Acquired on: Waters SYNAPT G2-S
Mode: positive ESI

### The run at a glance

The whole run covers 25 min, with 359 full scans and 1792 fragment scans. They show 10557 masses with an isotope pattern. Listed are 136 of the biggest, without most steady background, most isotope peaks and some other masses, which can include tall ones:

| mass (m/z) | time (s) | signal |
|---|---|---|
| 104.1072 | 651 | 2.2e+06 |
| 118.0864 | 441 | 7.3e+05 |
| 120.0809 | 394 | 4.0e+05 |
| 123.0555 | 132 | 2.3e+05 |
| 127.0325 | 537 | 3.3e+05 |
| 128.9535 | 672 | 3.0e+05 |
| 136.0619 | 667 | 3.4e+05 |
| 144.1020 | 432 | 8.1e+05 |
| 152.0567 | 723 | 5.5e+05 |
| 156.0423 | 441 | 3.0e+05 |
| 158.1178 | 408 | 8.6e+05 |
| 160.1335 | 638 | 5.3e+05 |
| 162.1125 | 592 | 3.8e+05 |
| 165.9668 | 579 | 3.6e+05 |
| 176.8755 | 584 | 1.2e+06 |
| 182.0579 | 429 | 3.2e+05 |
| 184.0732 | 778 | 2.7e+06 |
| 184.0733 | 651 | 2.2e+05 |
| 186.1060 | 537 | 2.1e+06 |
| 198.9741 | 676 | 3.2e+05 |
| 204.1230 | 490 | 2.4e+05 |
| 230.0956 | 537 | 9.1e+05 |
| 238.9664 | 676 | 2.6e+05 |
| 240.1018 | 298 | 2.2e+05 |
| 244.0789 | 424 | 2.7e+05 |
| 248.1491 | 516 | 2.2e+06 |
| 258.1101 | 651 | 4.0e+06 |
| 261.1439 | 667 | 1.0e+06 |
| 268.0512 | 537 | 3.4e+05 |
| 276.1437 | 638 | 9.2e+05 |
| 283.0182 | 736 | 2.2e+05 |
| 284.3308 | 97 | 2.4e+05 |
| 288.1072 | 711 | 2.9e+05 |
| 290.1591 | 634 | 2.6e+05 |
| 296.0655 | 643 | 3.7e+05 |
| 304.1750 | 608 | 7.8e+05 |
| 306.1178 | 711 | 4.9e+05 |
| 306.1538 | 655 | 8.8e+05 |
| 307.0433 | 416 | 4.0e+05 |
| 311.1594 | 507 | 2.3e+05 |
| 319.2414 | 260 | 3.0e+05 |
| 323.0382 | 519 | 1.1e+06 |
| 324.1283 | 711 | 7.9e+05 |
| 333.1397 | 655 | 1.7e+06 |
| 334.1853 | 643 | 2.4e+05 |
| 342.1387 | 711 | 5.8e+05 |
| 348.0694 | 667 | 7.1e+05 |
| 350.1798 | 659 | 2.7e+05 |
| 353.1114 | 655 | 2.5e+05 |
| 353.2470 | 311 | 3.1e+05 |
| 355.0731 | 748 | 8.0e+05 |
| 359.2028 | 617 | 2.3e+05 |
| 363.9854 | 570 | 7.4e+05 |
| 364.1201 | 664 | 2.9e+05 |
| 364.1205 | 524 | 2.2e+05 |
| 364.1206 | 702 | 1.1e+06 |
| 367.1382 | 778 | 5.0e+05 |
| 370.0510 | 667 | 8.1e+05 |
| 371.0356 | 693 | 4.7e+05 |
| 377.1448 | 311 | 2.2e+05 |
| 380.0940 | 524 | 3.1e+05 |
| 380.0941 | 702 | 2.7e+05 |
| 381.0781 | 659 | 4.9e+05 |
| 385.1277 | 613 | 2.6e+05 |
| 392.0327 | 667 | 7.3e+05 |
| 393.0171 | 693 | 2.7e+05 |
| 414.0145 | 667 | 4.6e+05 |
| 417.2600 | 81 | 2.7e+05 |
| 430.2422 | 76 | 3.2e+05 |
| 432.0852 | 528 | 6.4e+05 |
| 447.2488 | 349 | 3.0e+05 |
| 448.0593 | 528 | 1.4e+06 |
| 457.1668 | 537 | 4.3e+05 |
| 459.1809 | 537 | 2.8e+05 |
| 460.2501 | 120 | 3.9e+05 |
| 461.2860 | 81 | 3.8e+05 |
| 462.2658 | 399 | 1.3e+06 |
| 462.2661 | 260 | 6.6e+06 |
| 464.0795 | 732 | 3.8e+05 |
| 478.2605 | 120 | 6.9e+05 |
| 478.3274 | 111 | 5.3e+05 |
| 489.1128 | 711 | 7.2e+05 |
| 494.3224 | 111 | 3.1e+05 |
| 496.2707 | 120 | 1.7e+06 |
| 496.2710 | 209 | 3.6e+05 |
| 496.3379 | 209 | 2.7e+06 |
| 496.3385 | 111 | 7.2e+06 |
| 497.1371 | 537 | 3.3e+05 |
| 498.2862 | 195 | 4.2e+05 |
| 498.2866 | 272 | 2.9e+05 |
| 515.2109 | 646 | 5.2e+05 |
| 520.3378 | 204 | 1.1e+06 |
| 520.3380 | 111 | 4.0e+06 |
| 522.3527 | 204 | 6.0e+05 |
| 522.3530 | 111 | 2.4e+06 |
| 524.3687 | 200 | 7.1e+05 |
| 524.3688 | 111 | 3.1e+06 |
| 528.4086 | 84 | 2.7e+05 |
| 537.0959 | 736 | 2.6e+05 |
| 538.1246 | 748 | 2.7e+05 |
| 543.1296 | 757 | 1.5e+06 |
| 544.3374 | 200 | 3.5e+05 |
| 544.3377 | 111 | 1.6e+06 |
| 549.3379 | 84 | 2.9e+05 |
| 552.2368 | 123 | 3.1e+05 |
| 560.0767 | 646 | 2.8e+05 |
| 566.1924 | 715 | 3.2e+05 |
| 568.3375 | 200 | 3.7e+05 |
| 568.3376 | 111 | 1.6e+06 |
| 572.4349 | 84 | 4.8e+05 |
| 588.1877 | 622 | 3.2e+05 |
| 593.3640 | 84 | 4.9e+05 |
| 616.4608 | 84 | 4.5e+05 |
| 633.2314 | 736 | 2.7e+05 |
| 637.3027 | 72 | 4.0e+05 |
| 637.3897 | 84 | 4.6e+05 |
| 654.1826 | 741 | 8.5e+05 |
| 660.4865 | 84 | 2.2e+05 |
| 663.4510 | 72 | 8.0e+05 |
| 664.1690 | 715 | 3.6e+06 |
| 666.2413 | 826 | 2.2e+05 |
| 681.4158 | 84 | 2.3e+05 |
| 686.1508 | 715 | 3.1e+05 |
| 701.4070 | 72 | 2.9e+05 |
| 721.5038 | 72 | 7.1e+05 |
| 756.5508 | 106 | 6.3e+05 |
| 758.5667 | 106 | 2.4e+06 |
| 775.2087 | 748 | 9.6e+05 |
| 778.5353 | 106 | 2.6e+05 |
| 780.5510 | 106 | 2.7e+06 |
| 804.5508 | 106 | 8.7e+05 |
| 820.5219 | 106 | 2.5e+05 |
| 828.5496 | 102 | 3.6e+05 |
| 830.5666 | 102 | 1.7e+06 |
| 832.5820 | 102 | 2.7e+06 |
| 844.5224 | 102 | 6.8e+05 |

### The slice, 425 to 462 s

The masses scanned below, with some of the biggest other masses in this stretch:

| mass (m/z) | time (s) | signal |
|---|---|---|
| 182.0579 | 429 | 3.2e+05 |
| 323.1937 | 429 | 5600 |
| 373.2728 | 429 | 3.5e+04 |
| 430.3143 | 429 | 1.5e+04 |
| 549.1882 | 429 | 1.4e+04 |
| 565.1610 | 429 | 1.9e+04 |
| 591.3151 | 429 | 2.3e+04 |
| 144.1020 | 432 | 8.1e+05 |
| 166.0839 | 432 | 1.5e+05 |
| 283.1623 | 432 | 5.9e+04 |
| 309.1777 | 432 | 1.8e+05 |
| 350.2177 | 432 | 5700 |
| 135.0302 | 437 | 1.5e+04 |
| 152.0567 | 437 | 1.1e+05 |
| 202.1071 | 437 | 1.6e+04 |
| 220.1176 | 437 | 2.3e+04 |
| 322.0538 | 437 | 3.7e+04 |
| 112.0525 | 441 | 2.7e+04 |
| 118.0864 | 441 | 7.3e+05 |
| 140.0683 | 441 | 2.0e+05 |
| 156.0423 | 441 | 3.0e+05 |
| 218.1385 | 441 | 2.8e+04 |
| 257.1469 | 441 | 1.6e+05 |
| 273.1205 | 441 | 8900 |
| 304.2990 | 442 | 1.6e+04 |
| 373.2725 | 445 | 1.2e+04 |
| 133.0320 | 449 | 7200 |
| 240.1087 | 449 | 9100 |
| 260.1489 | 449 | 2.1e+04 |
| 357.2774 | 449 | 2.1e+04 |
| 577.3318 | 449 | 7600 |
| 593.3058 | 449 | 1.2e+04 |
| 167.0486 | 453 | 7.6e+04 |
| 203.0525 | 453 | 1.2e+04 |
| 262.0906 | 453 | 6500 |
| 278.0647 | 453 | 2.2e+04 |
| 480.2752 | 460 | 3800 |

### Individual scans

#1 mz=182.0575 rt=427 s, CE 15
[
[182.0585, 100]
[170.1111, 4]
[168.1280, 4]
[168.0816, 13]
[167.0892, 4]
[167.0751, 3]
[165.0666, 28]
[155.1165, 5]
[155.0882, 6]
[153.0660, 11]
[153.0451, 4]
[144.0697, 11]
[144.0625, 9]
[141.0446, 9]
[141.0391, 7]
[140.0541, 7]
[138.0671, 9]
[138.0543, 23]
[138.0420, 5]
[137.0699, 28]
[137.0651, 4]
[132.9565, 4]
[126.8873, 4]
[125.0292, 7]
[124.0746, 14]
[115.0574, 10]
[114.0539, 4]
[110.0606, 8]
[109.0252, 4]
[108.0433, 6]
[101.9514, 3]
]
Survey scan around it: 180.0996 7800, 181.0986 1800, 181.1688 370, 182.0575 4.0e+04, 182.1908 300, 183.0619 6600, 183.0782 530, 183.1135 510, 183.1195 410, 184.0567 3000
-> Tentative composition C7H13KNO2+. Another ion of the same compound would help confirm this. Some main peaks are unassigned, so the spectrum may be mixed.

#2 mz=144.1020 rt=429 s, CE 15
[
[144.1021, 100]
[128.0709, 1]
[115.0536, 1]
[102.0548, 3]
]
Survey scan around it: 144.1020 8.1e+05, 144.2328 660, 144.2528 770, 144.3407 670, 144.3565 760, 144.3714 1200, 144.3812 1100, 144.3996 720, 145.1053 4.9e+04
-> Comes out with scan 1, and the two masses fit one molecule, C7H13NO2, as [M+K]+ there and [M+H]+ here. That would make the ion C7H14NO2+.
Peaks: 102.0548: C4H8NO2+; 128.0709: C6H10NO2+; 144.1021: C7H14NO2+ precursor

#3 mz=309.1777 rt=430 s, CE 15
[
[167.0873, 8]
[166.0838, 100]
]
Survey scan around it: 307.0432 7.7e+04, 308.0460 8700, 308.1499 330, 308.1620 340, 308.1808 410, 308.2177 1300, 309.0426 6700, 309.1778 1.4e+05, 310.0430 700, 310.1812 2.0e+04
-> Comes out with scan 1, and together they fit one molecule, C7H13NO2, as [M+K]+ there and [2M+Na]+ here. The ion is then C14H26N2NaO4+.
Peaks: 166.0838: C7H13NNaO2+

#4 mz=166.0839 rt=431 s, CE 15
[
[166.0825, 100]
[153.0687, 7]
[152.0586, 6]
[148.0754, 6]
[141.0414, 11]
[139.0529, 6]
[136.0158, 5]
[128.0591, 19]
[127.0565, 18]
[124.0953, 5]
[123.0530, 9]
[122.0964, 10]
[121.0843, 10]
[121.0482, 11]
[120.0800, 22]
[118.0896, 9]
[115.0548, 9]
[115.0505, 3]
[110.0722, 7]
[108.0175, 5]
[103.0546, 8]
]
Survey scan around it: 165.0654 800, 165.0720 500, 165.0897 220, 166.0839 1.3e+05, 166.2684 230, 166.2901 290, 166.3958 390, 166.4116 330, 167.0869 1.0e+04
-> Appears at about the same time as scan 1, and together they fit one molecule, C7H13NO2, as [M+K]+ there and [M+Na]+ here. So this ion is probably C7H13NNaO2+.

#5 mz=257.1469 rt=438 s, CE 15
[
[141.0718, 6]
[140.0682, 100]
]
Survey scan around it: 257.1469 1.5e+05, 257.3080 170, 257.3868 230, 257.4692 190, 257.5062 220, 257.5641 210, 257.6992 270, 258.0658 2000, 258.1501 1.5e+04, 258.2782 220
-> Tentative composition C10H22N2NaO4+.
Peaks: 140.0682: C5H11NNaO2+

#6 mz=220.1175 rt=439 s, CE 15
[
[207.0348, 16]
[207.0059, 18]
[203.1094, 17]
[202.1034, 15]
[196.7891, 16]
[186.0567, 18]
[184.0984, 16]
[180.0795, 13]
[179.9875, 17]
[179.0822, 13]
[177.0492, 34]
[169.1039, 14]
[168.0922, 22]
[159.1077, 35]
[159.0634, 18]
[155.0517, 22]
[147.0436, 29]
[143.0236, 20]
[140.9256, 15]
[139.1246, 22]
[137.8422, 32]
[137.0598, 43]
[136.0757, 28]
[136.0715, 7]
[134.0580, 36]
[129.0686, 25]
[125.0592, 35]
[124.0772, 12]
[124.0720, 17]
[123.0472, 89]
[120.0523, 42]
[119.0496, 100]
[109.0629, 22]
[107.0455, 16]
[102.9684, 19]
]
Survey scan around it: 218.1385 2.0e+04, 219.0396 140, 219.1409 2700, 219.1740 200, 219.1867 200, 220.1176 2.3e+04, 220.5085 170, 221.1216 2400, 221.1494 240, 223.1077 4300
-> Tentative composition C9H18NO5+. Some main peaks are unassigned, so the spectrum may be mixed.

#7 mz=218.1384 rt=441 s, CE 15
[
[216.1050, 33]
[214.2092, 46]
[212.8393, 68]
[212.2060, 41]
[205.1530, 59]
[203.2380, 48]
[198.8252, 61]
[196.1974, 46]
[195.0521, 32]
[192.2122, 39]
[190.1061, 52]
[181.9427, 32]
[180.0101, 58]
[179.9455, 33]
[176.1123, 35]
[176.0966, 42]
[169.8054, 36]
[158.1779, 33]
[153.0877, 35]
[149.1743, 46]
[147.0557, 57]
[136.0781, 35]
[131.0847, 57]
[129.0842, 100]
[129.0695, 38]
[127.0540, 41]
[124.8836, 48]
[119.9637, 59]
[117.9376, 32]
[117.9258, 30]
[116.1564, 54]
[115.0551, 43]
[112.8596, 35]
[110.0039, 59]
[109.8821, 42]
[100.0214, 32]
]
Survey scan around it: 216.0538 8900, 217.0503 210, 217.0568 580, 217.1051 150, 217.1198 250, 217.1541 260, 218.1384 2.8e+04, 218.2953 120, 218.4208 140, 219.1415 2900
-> Tentative composition C10H20NO4+. This scan alone may not settle the call. Some main peaks are unassigned, so the spectrum may be mixed.

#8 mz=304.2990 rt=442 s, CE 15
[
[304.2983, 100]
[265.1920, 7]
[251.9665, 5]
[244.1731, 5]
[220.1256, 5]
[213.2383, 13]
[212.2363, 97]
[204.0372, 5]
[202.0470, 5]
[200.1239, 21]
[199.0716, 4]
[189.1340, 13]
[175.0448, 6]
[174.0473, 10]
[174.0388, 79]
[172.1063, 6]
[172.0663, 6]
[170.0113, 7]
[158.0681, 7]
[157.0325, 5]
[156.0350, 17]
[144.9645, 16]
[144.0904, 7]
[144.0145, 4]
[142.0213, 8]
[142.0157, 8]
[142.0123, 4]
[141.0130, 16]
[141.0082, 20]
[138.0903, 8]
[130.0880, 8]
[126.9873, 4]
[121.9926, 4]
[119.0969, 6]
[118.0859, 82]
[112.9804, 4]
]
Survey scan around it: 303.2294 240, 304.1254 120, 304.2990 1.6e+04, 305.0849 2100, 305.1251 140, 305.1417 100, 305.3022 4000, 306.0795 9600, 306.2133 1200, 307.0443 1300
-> Tentatively Benzododecinium, CCCCCCCCCCCC[N+](C)(C)Cc1ccccc1 or a related isomer (C21H38N, [M]+). Some main peaks are unassigned, so the spectrum may be mixed.

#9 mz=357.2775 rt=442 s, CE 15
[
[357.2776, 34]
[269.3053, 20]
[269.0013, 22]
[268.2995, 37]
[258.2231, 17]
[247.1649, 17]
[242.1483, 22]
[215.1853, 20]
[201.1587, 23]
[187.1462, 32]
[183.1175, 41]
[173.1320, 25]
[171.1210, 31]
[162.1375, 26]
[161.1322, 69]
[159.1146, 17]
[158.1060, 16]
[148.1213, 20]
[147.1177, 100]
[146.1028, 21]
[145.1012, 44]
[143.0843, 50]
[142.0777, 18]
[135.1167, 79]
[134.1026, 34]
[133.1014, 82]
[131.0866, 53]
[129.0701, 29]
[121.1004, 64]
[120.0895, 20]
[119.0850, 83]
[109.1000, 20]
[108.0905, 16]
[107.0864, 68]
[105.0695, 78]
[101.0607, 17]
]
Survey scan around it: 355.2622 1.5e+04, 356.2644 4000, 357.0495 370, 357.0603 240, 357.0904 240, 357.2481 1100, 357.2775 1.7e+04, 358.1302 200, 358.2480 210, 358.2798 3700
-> The ion is C24H37O2+.
Peaks: 101.0607: C5H9O2+; 105.0695: C8H9+; 107.0864: C8H11+; 119.0850: C9H11+; 121.1004: C9H13+; 129.0701: C10H9+; 133.1014: C10H13+; 135.1167: C10H15+; 142.0777: C11H10+•; 145.1012: C11H13+; 147.1177: C11H15+; 161.1322: C12H17+; 173.1320: C13H17+; 183.1175: C14H15+; 357.2776: C24H37O2+ precursor

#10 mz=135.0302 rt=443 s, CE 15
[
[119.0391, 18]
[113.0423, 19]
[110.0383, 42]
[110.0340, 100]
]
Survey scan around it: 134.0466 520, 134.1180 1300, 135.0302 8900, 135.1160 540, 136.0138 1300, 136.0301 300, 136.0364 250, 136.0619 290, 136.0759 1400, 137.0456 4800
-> Tentative composition C5H3N4O+. Another ion of the same compound would help confirm this. Some main peaks are unassigned, so the spectrum may be mixed.

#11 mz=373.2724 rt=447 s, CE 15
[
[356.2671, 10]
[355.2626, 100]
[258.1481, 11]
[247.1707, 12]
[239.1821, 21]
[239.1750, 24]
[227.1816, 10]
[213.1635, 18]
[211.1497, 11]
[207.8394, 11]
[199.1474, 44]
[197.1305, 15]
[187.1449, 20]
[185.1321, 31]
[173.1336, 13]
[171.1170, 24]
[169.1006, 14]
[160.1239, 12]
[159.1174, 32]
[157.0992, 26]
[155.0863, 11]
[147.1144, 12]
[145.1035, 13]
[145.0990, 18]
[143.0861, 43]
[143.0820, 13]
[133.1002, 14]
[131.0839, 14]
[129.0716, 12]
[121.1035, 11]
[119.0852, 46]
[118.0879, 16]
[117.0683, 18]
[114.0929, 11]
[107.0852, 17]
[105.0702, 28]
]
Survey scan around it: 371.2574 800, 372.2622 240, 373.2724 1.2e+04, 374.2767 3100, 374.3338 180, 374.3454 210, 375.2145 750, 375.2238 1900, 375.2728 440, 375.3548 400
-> cholic acid, CC(CCC(=O)O)C1CCC2C3C(O)CC4CC(O)CCC4(C)C3CC(O)C12C or a close isomer (C24H40O5, [M+H-2H2O]+). Class: Steroids and steroid derivatives.
Ranked candidates for C24H40O5 [M+H-2H2O]+: cholic acid, CC(CCC(=O)O)C1CCC2C3C(O)CC4CC(O)CCC4(C)C3CC(O)C12C: 0.28; 1,3,12-Trihydroxycholan-24-oic acid, CC(CCC(=O)O)C1CCC2C3CCC4CC(O)CC(O)C4(C)C3CC(O)C12C: 0.07; CC(CCC(=O)O)C1CC2C3C(O)CC4CC(O)CCC4(C)C3CC(O)C2(C)C1: 0.04; CC(CCC(=O)O)C1CCC2C3CCC4(O)CC(O)CCC4(C)C3CC(O)C12C: 0.04; Cygnocholic acid, CC(CCC(=O)O)C1CC(O)C2C3C(O)CC4CC(O)CCC4(C)C3CCC12C: 0.04; not listed: 0.53
Peaks: 105.0702: C8H9+; 107.0852: C8H11+; 119.0852: C9H11+; 143.0861: C11H11+; 155.0863: C12H11+; 159.1174: C12H15+; 160.1239: C12H16+•; 169.1006: C13H13+; 171.1170: C13H15+; 173.1336: C13H17+; 185.1321: C14H17+; 199.1474: C15H19+; 213.1635: C16H21+; 247.1707: C16H23O2+; 355.2626: C24H35O2+

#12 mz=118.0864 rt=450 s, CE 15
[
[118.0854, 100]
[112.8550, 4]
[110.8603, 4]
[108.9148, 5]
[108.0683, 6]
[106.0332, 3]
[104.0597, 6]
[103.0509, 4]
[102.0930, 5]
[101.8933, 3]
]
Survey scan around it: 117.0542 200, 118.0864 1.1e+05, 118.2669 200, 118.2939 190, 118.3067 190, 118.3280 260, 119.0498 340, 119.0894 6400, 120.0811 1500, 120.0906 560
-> Tentative composition C5H12NO2+. This scan alone may not settle the call.

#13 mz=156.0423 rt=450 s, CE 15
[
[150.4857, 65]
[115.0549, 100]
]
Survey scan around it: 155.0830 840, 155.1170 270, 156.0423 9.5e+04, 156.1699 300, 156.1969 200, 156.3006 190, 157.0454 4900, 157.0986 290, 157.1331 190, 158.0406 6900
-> Comes out with scan 12, and the two masses fit one molecule, C5H11NO2, as [M+H]+ there and [M+K]+ here. So this ion is probably C5H11KNO2+.

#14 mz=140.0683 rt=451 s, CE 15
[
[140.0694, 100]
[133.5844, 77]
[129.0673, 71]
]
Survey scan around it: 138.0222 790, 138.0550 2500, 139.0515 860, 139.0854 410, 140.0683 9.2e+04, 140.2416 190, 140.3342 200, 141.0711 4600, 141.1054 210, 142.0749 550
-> This mass peaks at the same time as that of scan 5, which has this ion among its fragments, so it may be a piece broken off in the ion source. From this scan alone: Tentative composition C5H11NNaO2+. Another ion of the same compound would help confirm this. Some main peaks are unassigned, so the spectrum may be mixed.

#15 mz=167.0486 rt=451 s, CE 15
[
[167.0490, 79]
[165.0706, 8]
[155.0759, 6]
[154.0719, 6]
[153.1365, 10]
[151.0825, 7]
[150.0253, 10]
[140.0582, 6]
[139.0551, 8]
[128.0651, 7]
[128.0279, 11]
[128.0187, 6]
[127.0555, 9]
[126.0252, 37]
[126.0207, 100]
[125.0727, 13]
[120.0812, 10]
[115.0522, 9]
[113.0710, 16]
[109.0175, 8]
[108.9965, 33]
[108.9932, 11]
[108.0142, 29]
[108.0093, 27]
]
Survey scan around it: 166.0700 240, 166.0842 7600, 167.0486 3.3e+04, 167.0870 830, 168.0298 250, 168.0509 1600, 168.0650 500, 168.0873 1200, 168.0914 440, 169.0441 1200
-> Tentative composition C4H11N2O3S+. This spectrum alone may not be enough to confirm it.

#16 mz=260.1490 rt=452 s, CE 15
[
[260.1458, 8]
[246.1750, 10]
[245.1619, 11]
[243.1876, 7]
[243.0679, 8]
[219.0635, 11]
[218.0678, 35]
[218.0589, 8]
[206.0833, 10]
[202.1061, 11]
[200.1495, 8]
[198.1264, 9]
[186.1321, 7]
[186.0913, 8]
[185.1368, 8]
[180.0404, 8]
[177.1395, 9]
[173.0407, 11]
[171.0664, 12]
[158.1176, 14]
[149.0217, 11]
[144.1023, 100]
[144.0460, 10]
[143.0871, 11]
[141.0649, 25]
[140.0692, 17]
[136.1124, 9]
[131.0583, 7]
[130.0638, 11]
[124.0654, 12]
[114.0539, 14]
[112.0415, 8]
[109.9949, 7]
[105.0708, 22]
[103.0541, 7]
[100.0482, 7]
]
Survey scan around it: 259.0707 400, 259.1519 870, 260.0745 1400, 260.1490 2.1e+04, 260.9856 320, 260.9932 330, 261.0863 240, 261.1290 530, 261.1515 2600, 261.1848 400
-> Tentative composition C12H22NO5+. This scan alone may not settle the call.

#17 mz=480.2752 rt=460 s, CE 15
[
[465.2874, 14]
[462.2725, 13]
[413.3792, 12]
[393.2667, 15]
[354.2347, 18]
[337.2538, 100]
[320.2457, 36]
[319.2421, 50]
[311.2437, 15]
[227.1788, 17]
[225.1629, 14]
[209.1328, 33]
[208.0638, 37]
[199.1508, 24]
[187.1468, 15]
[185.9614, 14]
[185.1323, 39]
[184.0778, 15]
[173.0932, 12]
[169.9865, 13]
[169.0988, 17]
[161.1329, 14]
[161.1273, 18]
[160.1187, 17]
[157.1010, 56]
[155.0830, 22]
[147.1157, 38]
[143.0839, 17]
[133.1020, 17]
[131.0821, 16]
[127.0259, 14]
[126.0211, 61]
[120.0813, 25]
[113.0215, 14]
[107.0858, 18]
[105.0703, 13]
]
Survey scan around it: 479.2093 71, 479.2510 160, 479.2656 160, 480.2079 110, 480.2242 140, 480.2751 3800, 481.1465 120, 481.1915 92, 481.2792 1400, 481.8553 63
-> Tentative composition C26H42NO5S+. Class: Steroids and steroid derivatives.
Peaks: 105.0703: C8H9+; 107.0858: C8H11+; 120.0813: C8H10N+; 126.0211: C2H8NO3S+; 133.1020: C10H13+; 157.1010: C12H13+; 161.1329: C12H17+; 185.1323: C14H17+; 199.1508: C12H23S+; 208.0638: C7H14NO4S+; 209.1328: C16H17+; 225.1629: C17H21+; 227.1788: C17H23+; 319.2421: C24H31+; 337.2538: C24H33O+

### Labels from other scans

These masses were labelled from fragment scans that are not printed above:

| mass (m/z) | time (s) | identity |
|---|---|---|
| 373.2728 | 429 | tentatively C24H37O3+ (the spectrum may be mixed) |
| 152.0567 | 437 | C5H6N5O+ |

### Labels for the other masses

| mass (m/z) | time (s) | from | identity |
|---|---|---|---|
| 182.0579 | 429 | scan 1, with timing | probably [M+K]+ of the molecule that gives 144.1020 (tentatively C7H13NO2) |
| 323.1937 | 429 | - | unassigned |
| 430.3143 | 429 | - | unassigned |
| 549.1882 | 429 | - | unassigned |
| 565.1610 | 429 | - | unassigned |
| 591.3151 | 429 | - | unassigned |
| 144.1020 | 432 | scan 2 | tentatively C7H14NO2+, which with 166.0839, 182.0579 and 309.1777 fits [M+H]+ of C7H13NO2 |
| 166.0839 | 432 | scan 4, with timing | probably [M+Na]+ of the molecule that gives 144.1020 (tentatively C7H13NO2) |
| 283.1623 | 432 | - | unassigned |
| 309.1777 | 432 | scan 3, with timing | probably [2M+Na]+ of the molecule that gives 144.1020 (tentatively C7H13NO2) |
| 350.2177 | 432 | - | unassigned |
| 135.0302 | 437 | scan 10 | tentatively C5H3N4O+ (the spectrum may be mixed) |
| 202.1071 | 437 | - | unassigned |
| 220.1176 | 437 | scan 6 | tentatively C9H18NO5+ (the spectrum may be mixed) |
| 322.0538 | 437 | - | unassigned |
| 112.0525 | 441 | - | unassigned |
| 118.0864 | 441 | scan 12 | tentatively C5H12NO2+, which with 140.0683, 156.0423, 257.1469 and 273.1205 fits [M+H]+ of C5H11NO2 |
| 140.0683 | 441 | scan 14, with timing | probably [M+Na]+ of the molecule that gives 118.0864 (tentatively C5H11NO2) |
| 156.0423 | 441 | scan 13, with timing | probably [M+K]+ of the molecule that gives 118.0864 (tentatively C5H11NO2) |
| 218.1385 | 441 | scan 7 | tentatively C10H20NO4+ (the spectrum may be mixed) |
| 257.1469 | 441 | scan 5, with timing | probably [2M+Na]+ of the molecule that gives 118.0864 (tentatively C5H11NO2) |
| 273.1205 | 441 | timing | probably [2M+K]+ of the molecule that gives 118.0864 (tentatively C5H11NO2) |
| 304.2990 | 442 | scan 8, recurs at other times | tentatively Benzododecinium or an isomer, C21H38N [M]+ (the spectrum may be mixed), usually a lab contaminant (perhaps background, or a peak's tail) |
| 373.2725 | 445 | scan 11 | cholic acid or an isomer, C24H40O5 [M+H-2H2O]+ |
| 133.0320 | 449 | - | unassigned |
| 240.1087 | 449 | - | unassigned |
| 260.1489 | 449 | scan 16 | tentatively C12H22NO5+ |
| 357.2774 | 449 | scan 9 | C24H37O2+ |
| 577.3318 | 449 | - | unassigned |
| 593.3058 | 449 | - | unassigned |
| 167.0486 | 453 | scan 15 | tentatively C4H11N2O3S+ |
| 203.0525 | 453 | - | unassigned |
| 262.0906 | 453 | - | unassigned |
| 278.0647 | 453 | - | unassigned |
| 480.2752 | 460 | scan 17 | tentatively C26H42NO5S+ |

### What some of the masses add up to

- At 432 s, 4 masses probably come from one molecule, C7H13NO2: 144.1020 [M+H]+, 166.0839 [M+Na]+, 182.0579 [M+K]+ and 309.1777 [2M+Na]+.
- At 441 s, 5 masses probably come from one molecule, C5H11NO2: 118.0864 [M+H]+, 140.0683 [M+Na]+, 156.0423 [M+K]+, 257.1469 [2M+Na]+ and 273.1205 [2M+K]+.